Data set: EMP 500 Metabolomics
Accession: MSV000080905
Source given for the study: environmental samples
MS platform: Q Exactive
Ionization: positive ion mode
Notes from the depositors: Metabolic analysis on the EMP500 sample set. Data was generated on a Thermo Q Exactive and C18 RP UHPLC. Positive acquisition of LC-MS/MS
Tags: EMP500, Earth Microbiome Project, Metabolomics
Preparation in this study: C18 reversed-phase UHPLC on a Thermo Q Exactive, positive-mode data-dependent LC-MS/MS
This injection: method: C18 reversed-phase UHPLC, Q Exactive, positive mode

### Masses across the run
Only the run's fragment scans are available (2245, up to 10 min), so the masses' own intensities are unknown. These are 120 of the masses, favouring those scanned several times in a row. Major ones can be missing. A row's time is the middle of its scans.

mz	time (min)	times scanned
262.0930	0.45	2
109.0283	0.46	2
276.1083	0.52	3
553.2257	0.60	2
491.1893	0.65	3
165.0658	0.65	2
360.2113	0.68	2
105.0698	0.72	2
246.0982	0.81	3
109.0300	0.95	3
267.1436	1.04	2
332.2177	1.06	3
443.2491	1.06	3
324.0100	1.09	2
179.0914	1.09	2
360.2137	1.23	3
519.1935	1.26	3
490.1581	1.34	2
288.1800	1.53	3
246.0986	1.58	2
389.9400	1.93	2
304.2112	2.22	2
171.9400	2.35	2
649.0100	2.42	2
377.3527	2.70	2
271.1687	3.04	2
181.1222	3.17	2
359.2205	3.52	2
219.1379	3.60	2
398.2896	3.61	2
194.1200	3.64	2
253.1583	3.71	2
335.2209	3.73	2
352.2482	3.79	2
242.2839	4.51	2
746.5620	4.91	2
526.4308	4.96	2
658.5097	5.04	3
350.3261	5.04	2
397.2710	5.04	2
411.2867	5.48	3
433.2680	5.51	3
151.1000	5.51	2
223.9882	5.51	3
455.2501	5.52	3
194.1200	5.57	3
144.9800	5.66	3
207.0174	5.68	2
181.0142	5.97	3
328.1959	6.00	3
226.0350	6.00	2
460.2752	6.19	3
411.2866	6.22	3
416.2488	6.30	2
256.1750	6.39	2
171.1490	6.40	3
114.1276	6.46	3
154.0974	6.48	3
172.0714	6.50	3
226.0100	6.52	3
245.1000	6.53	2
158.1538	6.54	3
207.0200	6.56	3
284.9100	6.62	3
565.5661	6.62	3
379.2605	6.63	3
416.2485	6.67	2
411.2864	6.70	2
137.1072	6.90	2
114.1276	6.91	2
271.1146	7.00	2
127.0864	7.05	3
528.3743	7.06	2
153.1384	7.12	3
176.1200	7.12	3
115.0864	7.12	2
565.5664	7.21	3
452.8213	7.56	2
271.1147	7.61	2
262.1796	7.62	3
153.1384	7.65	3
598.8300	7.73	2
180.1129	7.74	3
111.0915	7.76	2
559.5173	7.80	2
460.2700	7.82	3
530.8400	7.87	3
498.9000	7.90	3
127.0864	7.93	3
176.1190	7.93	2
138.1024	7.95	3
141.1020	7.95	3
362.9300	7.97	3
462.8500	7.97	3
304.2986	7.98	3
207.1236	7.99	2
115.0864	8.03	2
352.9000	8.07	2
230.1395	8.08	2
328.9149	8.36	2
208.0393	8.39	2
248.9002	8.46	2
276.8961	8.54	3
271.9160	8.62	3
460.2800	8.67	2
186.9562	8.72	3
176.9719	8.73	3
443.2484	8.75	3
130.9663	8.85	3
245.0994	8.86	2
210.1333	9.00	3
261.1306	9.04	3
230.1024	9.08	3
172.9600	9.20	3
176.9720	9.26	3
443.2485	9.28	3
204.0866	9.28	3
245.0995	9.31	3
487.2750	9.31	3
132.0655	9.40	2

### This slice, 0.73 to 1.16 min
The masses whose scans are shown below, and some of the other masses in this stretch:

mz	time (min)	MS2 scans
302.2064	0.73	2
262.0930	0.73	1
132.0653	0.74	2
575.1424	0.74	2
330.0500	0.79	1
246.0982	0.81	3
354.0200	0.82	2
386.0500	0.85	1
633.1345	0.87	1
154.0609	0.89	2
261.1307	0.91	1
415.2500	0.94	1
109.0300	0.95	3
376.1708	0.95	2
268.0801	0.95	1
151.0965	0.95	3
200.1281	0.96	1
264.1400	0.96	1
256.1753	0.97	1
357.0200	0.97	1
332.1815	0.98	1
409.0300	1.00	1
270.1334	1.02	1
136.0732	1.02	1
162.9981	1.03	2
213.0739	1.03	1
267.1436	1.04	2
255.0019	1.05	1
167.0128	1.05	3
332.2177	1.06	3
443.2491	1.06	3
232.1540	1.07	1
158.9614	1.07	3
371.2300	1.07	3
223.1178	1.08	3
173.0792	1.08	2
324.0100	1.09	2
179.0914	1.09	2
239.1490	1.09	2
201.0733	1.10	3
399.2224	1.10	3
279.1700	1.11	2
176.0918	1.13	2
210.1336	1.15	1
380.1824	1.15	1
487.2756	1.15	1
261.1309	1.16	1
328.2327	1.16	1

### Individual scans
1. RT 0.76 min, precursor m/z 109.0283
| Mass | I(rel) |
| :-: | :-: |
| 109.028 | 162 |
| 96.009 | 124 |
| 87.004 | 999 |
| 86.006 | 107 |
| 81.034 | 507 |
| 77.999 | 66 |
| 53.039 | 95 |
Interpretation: Composition C6H5O2+; not identified further. Much of the strong signal is not assigned to this ion.

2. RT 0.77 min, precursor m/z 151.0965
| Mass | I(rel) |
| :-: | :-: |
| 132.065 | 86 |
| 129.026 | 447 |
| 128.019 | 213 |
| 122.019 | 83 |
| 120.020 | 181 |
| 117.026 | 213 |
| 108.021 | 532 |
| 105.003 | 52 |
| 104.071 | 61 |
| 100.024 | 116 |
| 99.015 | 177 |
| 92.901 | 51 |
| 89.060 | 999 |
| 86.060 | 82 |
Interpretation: Ion C6H15O4+, likely [M+H]+ of C6H14O4; structure open. Much of the strong signal is not assigned to this ion.

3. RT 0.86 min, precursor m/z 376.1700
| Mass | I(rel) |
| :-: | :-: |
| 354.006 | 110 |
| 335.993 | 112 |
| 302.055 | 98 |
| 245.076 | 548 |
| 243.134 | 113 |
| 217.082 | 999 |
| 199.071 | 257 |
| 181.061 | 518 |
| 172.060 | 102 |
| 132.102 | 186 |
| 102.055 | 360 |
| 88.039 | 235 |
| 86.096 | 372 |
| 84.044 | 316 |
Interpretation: Ion C15H26N3O8+, likely [M+H]+ of C15H25N3O8; structure open.
Candidates for C15H25N3O8 [M+H]+, with the chance of each: 10% Asp-Glu-Leu, CC(C)CC(NC(=O)C(CCC(=O)O)NC(=O)C(N)CC(=O)O)C(=O)O | 7% Asp-Glu-Ile, CCC(C)C(NC(=O)C(CCC(=O)O)NC(=O)C(N)CC(=O)O)C(=O)O | 4% Glu-Asp-Ile, CCC(C)C(NC(=O)C(CC(=O)O)NC(=O)C(N)CCC(=O)O)C(=O)O | 79% not listed
Annotated peaks: m/z 245.076 C9H13N2O6+ (loss of C6H13NO2) | m/z 243.134 C11H19N2O4+ (loss of C4H7NO4) | m/z 217.082 C8H13N2O5+ (loss of C7H13NO3) | m/z 199.071 C8H11N2O4+ (loss of C7H15NO4) | m/z 181.061 C8H9N2O3+ (loss of C7H17NO5) | m/z 172.060 C7H10NO4+ | m/z 132.102 C6H14NO2+ | m/z 102.055 C4H8NO2+ | m/z 88.039 C3H6NO2+ | m/z 86.096 C5H12N+ | m/z 84.044 C4H6NO+

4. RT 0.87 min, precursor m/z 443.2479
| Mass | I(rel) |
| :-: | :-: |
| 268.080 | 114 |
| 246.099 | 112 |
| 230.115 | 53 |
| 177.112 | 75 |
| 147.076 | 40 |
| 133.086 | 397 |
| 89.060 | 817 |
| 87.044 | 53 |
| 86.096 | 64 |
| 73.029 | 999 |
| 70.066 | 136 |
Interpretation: By mass alone: 133.086 C6H13O3+, 89.060 C4H9O2+, 87.044 C4H7O2+, 86.096 C5H12N+, 73.029 C3H5O2+, 70.066 C4H8N+. Possible markers: 133.086 (polyethylene glycol unit), 89.060 (polyethylene glycol unit).

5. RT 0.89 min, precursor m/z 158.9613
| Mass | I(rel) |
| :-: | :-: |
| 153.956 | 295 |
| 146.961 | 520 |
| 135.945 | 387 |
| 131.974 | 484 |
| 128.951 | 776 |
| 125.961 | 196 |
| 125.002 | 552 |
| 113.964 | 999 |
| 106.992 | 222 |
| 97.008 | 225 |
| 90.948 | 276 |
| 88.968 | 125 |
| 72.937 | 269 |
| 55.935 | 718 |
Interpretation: Likely inorganic or metal-containing ion.

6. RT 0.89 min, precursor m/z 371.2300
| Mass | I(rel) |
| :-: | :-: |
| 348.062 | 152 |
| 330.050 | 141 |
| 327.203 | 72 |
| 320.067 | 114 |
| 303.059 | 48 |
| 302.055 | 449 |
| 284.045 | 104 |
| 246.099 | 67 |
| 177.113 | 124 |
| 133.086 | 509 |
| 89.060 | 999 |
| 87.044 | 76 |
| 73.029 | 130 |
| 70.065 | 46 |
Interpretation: Best ion formula, uncertain: C17H31N4O5+. A better scan would help confirm this.
Annotated peaks: m/z 327.203 C15H27N4O4+ (loss of C2H4O) | m/z 87.044 C4H7O2+ | m/z 73.029 C3H5O2+ | m/z 70.065 C4H8N+

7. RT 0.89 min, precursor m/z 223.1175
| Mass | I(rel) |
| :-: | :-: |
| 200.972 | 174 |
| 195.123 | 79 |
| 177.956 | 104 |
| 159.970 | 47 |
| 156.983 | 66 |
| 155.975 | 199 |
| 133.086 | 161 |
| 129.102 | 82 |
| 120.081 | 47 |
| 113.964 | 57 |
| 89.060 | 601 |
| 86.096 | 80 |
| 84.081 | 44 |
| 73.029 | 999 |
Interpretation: Ion C9H19O6+, likely [M+H]+ of C9H18O6; structure open.
Candidates for C9H18O6 [M+H]+, with the chance of each: 62% 2-[2-[2-(2-hydroxyethoxy)ethoxy]ethoxy]ethyl formate, O=COCCOCCOCCOCCO | 38% not listed
Annotated peaks: m/z 195.123 C8H19O5+ (loss of CO) | m/z 133.086 C6H13O3+ (loss of C3H6O3) | m/z 89.060 C4H9O2+ (loss of C5H10O4) | m/z 73.029 C3H5O2+ (loss of C6H14O4)

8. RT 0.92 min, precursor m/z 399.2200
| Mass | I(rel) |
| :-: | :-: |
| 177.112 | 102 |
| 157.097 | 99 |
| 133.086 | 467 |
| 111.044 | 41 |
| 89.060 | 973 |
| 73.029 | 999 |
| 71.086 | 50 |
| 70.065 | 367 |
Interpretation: By mass alone: 157.097 C7H13N2O2+, 89.060 C4H9O2+, 73.029 C3H5O2+, 70.065 C4H8N+. Possible markers: 89.060 (polyethylene glycol unit), 70.065 (proline immonium).

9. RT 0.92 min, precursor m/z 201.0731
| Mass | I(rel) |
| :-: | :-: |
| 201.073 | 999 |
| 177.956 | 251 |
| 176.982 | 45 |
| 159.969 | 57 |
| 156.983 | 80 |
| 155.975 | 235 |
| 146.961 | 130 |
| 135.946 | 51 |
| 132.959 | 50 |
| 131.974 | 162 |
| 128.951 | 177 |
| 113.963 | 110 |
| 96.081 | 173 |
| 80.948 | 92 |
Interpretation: Likely inorganic or metal-containing ion. A better scan would help confirm this.

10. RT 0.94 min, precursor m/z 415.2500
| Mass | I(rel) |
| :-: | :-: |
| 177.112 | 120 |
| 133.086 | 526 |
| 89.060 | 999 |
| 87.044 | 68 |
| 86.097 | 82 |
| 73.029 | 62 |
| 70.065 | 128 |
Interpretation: By mass alone: 89.060 C4H9O2+, 87.044 C4H7O2+, 86.097 C5H12N+, 73.029 C3H5O2+, 70.065 C4H8N+. Possible markers: 89.060 (polyethylene glycol unit).

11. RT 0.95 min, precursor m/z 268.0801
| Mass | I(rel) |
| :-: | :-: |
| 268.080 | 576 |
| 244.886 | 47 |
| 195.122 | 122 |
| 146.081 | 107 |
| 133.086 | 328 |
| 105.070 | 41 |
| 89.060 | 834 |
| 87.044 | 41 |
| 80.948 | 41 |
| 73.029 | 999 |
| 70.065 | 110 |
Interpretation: Composition C11H11N5NaO2+; not identified further. Another ion of the same compound would help confirm this.

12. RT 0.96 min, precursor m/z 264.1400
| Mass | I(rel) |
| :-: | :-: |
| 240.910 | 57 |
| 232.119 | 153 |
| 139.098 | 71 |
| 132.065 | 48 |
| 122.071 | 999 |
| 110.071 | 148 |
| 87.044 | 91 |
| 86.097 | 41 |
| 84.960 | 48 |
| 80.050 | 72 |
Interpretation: By mass alone: 80.050 C5H6N+.

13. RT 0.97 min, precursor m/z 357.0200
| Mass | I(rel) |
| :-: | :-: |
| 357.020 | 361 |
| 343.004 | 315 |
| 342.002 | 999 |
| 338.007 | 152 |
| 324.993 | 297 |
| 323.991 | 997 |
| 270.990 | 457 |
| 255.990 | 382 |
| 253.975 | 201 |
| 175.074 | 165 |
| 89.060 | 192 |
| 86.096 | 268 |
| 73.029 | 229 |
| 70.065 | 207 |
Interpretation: Ion C15H12Cl2FN2O3+, likely [M+H]+ of C15H11Cl2FN2O3; structure open.

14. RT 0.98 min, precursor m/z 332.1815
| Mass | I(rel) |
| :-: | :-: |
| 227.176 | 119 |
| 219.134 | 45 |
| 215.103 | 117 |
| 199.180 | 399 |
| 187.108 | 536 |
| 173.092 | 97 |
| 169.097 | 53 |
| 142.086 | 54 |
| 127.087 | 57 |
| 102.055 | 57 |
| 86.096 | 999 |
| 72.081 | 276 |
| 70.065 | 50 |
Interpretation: Tentatively Asp-Val-Val, CC(C)C(NC(=O)C(NC(=O)C(N)CC(=O)O)C(C)C)C(=O)O or a related isomer (C14H25N3O6, [M+H]+).
Annotated peaks: m/z 227.176 C12H23N2O2+ (loss of C2H3NO4) | m/z 219.134 C9H19N2O4+ (loss of C5H7NO2) | m/z 215.103 C9H15N2O4+ (loss of C5H11NO2) | m/z 199.180 C11H23N2O+ (loss of C3H3NO5) | m/z 187.108 C8H15N2O3+ (loss of C6H11NO3) | m/z 173.092 C7H13N2O3+ (loss of C7H13NO3) | m/z 169.097 C8H13N2O2+ (loss of C6H13NO4) | m/z 142.086 C7H12NO2+ (loss of C7H14N2O4) | m/z 127.087 C6H11N2O+ | m/z 102.055 C4H8NO2+ | m/z 86.096 C5H12N+ | m/z 72.081 C4H10N+ | m/z 70.065 C4H8N+

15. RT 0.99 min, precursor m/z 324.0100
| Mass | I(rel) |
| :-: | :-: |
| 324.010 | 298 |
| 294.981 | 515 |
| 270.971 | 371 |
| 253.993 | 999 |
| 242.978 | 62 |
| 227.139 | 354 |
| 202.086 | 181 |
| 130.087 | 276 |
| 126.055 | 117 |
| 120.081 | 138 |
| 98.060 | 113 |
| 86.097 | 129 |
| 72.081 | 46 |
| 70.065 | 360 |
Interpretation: By mass alone: 126.055 C6H8NO2+, 120.081 C8H10N+, 98.060 C5H8NO+, 86.097 C5H12N+, 70.065 C4H8N+. Possible markers: 70.065 (proline immonium).

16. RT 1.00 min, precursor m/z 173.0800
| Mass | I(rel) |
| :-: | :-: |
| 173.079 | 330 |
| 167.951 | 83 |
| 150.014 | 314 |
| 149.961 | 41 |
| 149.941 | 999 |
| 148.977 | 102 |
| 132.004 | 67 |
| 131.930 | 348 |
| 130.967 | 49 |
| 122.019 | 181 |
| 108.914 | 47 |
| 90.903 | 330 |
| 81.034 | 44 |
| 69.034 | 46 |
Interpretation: Best ion formula, uncertain: C8H13O4+. A better scan would help confirm this. Much of the strong signal is not assigned to this ion.

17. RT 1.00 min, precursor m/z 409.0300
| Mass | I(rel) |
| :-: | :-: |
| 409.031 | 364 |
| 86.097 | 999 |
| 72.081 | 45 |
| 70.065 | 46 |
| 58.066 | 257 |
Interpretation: Tentative formulas, best first: C11H15N4O9P2+ 0.76. If right, neutral C11H14N4O9P2, [M+H]+. Under C11H15N4O9P2+: assigned ions: 86.097 C5H12N+, 72.081 C4H10N+, 70.065 C4H8N+, 58.066 C3H8N+.

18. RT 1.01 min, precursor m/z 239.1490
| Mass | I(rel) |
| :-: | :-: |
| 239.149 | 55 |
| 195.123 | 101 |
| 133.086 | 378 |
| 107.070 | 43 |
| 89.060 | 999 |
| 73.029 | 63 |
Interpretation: Likely pentaethylene glycol, OCCOCCOCCOCCOCCO (C10H22O6, [M+H]+).
Candidates for C10H22O6 [M+H]+, with the chance of each: 87% pentaethylene glycol, OCCOCCOCCOCCOCCO | 13% not listed
Annotated peaks: m/z 239.149 precursor | m/z 195.123 C8H19O5+ (loss of C2H4O) | m/z 133.086 C6H13O3+ (piece *CCOCCOCCO) | m/z 107.070 C4H11O3+ (piece *OCCOCCO) | m/z 89.060 C4H9O2+ (piece *CCOCCO) | m/z 73.029 C3H5O2+

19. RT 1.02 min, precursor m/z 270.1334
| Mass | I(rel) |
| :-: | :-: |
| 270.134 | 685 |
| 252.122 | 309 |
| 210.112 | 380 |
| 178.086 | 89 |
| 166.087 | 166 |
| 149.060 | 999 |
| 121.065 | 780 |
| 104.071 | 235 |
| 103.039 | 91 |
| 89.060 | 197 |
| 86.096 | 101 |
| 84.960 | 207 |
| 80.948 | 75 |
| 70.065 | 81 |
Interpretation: Ion C13H20NO5+, likely [M+H]+ of C13H19NO5; structure open.
Candidates for C13H19NO5 [M+H]+, with the chance of each: 14% COC(=O)C(NCC(O)C(O)CO)c1ccccc1 (in silico) | 4% O=C(O)C(Cc1ccccc1)NCC(O)C(O)CO | 82% not listed
Annotated peaks: m/z 270.134 precursor | m/z 252.122 C13H18NO4+ (loss of H2O) | m/z 210.112 C11H16NO3+ (loss of C2H4O2) | m/z 178.086 C10H12NO2+ (loss of C3H8O3) | m/z 166.087 C9H12NO2+ (loss of C4H8O3) | m/z 149.060 C9H9O2+ (loss of C4H11NO3) | m/z 121.065 C8H9O+ (loss of C5H11NO4) | m/z 104.071 C4H10NO2+ (loss of C9H10O3) | m/z 103.039 C4H7O3+ (loss of C9H13NO2) | m/z 89.060 C4H9O2+ (loss of C9H11NO3) | m/z 86.096 C5H12N+ (loss of C8H8O5) | m/z 70.065 C4H8N+

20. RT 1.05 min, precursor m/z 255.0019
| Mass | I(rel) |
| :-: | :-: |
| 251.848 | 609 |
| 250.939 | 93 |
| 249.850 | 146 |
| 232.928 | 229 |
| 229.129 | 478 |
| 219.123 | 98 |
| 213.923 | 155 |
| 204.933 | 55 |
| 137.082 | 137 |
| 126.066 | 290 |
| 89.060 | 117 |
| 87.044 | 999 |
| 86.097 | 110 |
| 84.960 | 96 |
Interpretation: Unknown.

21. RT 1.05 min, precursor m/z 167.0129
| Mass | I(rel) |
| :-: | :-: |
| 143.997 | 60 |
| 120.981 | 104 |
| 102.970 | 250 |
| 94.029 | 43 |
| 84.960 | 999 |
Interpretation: Likely inorganic or metal-containing ion.

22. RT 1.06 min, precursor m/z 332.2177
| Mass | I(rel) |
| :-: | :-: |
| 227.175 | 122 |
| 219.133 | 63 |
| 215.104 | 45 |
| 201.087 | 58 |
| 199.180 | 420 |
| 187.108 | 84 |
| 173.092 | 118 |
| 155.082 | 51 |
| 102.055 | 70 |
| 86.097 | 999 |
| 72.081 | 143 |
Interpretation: Ion C15H30N3O5+, likely [M+H]+ of C15H29N3O5; structure open.
Candidates for C15H29N3O5 [M+H]+, with the chance of each: 9% Ile-Ile-Ser, CCC(C)C(N)C(=O)NC(C(=O)NC(CO)C(=O)O)C(C)CC | 8% Ile-Leu-Ser, CCC(C)C(N)C(=O)NC(CC(C)C)C(=O)NC(CO)C(=O)O | 7% Leu-Ile-Ser, CCC(C)C(NC(=O)C(N)CC(C)C)C(=O)NC(CO)C(=O)O | 5% Leu-Leu-Ser, CC(C)CC(N)C(=O)NC(CC(C)C)C(=O)NC(CO)C(=O)O | 71% not listed
Annotated peaks: m/z 227.175 C12H23N2O2+ (loss of C3H7NO3) | m/z 219.133 C9H19N2O4+ (loss of C6H11NO) | m/z 215.104 C9H15N2O4+ (loss of C6H15NO) | m/z 201.087 C8H13N2O4+ (loss of C7H17NO) | m/z 199.180 C11H23N2O+ (loss of C4H7NO4) | m/z 187.108 C8H15N2O3+ (loss of C7H15NO2) | m/z 173.092 C7H13N2O3+ (loss of C8H17NO2) | m/z 155.082 C7H11N2O2+ (loss of C8H19NO3) | m/z 102.055 C4H8NO2+ | m/z 86.097 C5H12N+ | m/z 72.081 C4H10N+

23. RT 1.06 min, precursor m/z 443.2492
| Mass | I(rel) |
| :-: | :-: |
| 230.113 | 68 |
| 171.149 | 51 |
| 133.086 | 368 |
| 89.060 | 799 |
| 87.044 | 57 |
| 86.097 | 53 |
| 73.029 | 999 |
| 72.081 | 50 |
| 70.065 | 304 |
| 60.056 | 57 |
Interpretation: By mass alone: 133.086 C6H13O3+, 89.060 C4H9O2+, 87.044 C4H7O2+, 86.097 C5H12N+, 73.029 C3H5O2+, 70.065 C4H8N+. Possible markers: 133.086 (polyethylene glycol unit), 89.060 (polyethylene glycol unit), 70.065 (proline immonium). Tentative formulas, best first: C20H35N4O7+ 0.29.

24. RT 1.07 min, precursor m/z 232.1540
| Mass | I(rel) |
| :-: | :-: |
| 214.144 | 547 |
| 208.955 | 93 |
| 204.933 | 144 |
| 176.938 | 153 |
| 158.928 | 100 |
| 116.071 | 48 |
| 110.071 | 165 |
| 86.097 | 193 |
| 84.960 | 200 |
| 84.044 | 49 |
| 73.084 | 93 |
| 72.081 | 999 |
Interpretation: Composition C11H22NO4+; not identified further. Likely class: Carboxylic acids and derivatives.
Annotated peaks: m/z 214.144 C11H20NO3+ (loss of H2O) | m/z 116.071 C5H10NO2+ (loss of C6H12O2) | m/z 86.097 C5H12N+ (loss of C6H10O4) | m/z 84.044 C4H6NO+ (loss of C7H16O3) | m/z 72.081 C4H10N+ (loss of C7H12O4)

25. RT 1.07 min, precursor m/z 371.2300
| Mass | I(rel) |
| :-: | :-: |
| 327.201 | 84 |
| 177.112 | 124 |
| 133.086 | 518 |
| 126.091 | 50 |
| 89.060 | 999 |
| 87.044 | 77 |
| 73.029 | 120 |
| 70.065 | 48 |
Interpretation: Likely Octaethylene glycol, OCCOCCOCCOCCOCCOCCOCCOCCO or a close isomer (C16H34O9, [M+H]+).
Candidates for C16H34O9 [M+H]+, with the chance of each: 46% Octaethylene glycol, OCCOCCOCCOCCOCCOCCOCCOCCO | 54% not listed
Annotated peaks: m/z 327.201 C14H31O8+ (loss of C2H4O) | m/z 177.112 C8H17O4+ (loss of C8H18O5) | m/z 133.086 C6H13O3+ | m/z 89.060 C4H9O2+ | m/z 87.044 C4H7O2+ | m/z 73.029 C3H5O2+

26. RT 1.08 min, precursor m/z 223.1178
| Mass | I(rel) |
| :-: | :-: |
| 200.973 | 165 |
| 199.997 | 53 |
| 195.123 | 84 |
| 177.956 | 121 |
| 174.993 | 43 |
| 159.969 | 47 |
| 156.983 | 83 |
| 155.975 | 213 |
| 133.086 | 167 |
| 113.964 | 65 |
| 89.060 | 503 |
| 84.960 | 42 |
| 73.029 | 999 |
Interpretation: Tentatively 2-[2-[2-(2-hydroxyethoxy)ethoxy]ethoxy]ethyl formate, O=COCCOCCOCCOCCO (C9H18O6, [M+H]+).
Candidates for C9H18O6 [M+H]+, with the chance of each: 50% 2-[2-[2-(2-hydroxyethoxy)ethoxy]ethoxy]ethyl formate, O=COCCOCCOCCOCCO | 50% not listed
Annotated peaks: m/z 195.123 C8H19O5+ (loss of CO) | m/z 133.086 C6H13O3+ (loss of C3H6O3) | m/z 89.060 C4H9O2+ (loss of C5H10O4) | m/z 73.029 C3H5O2+ (loss of C6H14O4)

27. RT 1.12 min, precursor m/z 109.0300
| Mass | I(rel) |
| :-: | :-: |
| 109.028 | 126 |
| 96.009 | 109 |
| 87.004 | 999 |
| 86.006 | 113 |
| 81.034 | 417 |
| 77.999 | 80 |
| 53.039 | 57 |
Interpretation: Ion C6H5O2+, likely [M+H]+ of C6H4O2; structure open. Much of the strong signal is not assigned to this ion.

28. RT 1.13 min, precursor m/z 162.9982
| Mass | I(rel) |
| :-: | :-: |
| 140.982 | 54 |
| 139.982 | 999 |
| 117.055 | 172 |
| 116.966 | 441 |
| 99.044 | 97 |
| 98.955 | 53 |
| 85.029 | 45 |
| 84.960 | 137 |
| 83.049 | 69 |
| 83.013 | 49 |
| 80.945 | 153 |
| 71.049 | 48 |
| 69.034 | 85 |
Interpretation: Likely inorganic or metal-containing ion. A better scan would help confirm this.

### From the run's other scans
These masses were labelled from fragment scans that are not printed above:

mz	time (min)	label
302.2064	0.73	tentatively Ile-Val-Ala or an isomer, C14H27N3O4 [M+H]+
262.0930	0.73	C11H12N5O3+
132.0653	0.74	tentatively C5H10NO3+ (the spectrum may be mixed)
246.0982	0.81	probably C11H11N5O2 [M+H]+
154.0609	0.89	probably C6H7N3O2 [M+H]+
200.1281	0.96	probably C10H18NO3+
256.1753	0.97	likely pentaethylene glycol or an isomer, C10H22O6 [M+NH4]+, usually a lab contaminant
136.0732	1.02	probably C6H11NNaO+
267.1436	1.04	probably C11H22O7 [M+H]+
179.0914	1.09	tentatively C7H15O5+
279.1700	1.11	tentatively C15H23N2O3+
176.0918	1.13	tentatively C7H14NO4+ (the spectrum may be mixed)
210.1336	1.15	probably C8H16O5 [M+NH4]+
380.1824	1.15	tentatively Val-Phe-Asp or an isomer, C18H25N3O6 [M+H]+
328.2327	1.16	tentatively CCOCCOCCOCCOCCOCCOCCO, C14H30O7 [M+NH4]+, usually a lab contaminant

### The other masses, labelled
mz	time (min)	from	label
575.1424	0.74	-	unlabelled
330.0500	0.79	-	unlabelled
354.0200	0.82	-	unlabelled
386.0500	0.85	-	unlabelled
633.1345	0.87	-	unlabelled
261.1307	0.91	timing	probably [M+Na]+ of the molecule that gives 256.1753 (likely pentaethylene glycol or an isomer), usually a lab contaminant
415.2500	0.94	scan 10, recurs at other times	unlabelled (perhaps background, or a peak's tail)
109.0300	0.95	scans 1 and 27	probably C6H4O2 [M+H]+ (the spectrum may be mixed)
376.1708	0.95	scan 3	probably C15H25N3O8 [M+H]+
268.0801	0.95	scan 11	probably C11H11N5NaO2+
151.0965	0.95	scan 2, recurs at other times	probably C6H14O4 [M+H]+ (the spectrum may be mixed) (perhaps background, or a peak's tail)
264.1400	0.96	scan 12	unlabelled
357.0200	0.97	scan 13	probably C15H11Cl2FN2O3 [M+H]+
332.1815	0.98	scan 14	tentatively Asp-Val-Val or an isomer, C14H25N3O6 [M+H]+
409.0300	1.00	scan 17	unlabelled
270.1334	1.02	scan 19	probably C13H19NO5 [M+H]+
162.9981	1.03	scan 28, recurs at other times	probably an inorganic or metal-containing ion (perhaps background, or a peak's tail)
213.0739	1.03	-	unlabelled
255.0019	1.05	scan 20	unlabelled
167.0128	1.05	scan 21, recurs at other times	probably an inorganic or metal-containing ion (perhaps background, or a peak's tail)
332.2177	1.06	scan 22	probably C15H29N3O5 [M+H]+
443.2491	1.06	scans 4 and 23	unlabelled
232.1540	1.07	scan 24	C11H22NO4+
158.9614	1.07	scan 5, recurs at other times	probably an inorganic or metal-containing ion (perhaps background, or a peak's tail)
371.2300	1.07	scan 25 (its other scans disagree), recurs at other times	likely Octaethylene glycol or an isomer, C16H34O9 [M+H]+, usually a lab contaminant (perhaps background, or a peak's tail)
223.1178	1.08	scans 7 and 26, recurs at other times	tentatively 2-[2-[2-(2-hydroxyethoxy)ethoxy]ethoxy]ethyl formate, C9H18O6 [M+H]+, usually a lab contaminant (perhaps background, or a peak's tail)
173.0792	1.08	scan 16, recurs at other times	tentatively C8H13O4+ (the spectrum may be mixed) (perhaps background, or a peak's tail)
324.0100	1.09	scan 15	unlabelled
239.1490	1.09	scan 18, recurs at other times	likely pentaethylene glycol, C10H22O6 [M+H]+, usually a lab contaminant (perhaps background, or a peak's tail)
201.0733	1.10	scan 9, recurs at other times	probably an inorganic or metal-containing ion (perhaps background, or a peak's tail)
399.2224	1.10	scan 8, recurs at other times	unlabelled (perhaps background, or a peak's tail)
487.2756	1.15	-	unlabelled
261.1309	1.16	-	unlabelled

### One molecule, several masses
- At 0.97 min, 2 masses probably come from one molecule, likely pentaethylene glycol or an isomer (C10H22O6), usually a lab contaminant: 256.1753 [M+NH4]+ and 261.1307 [M+Na]+.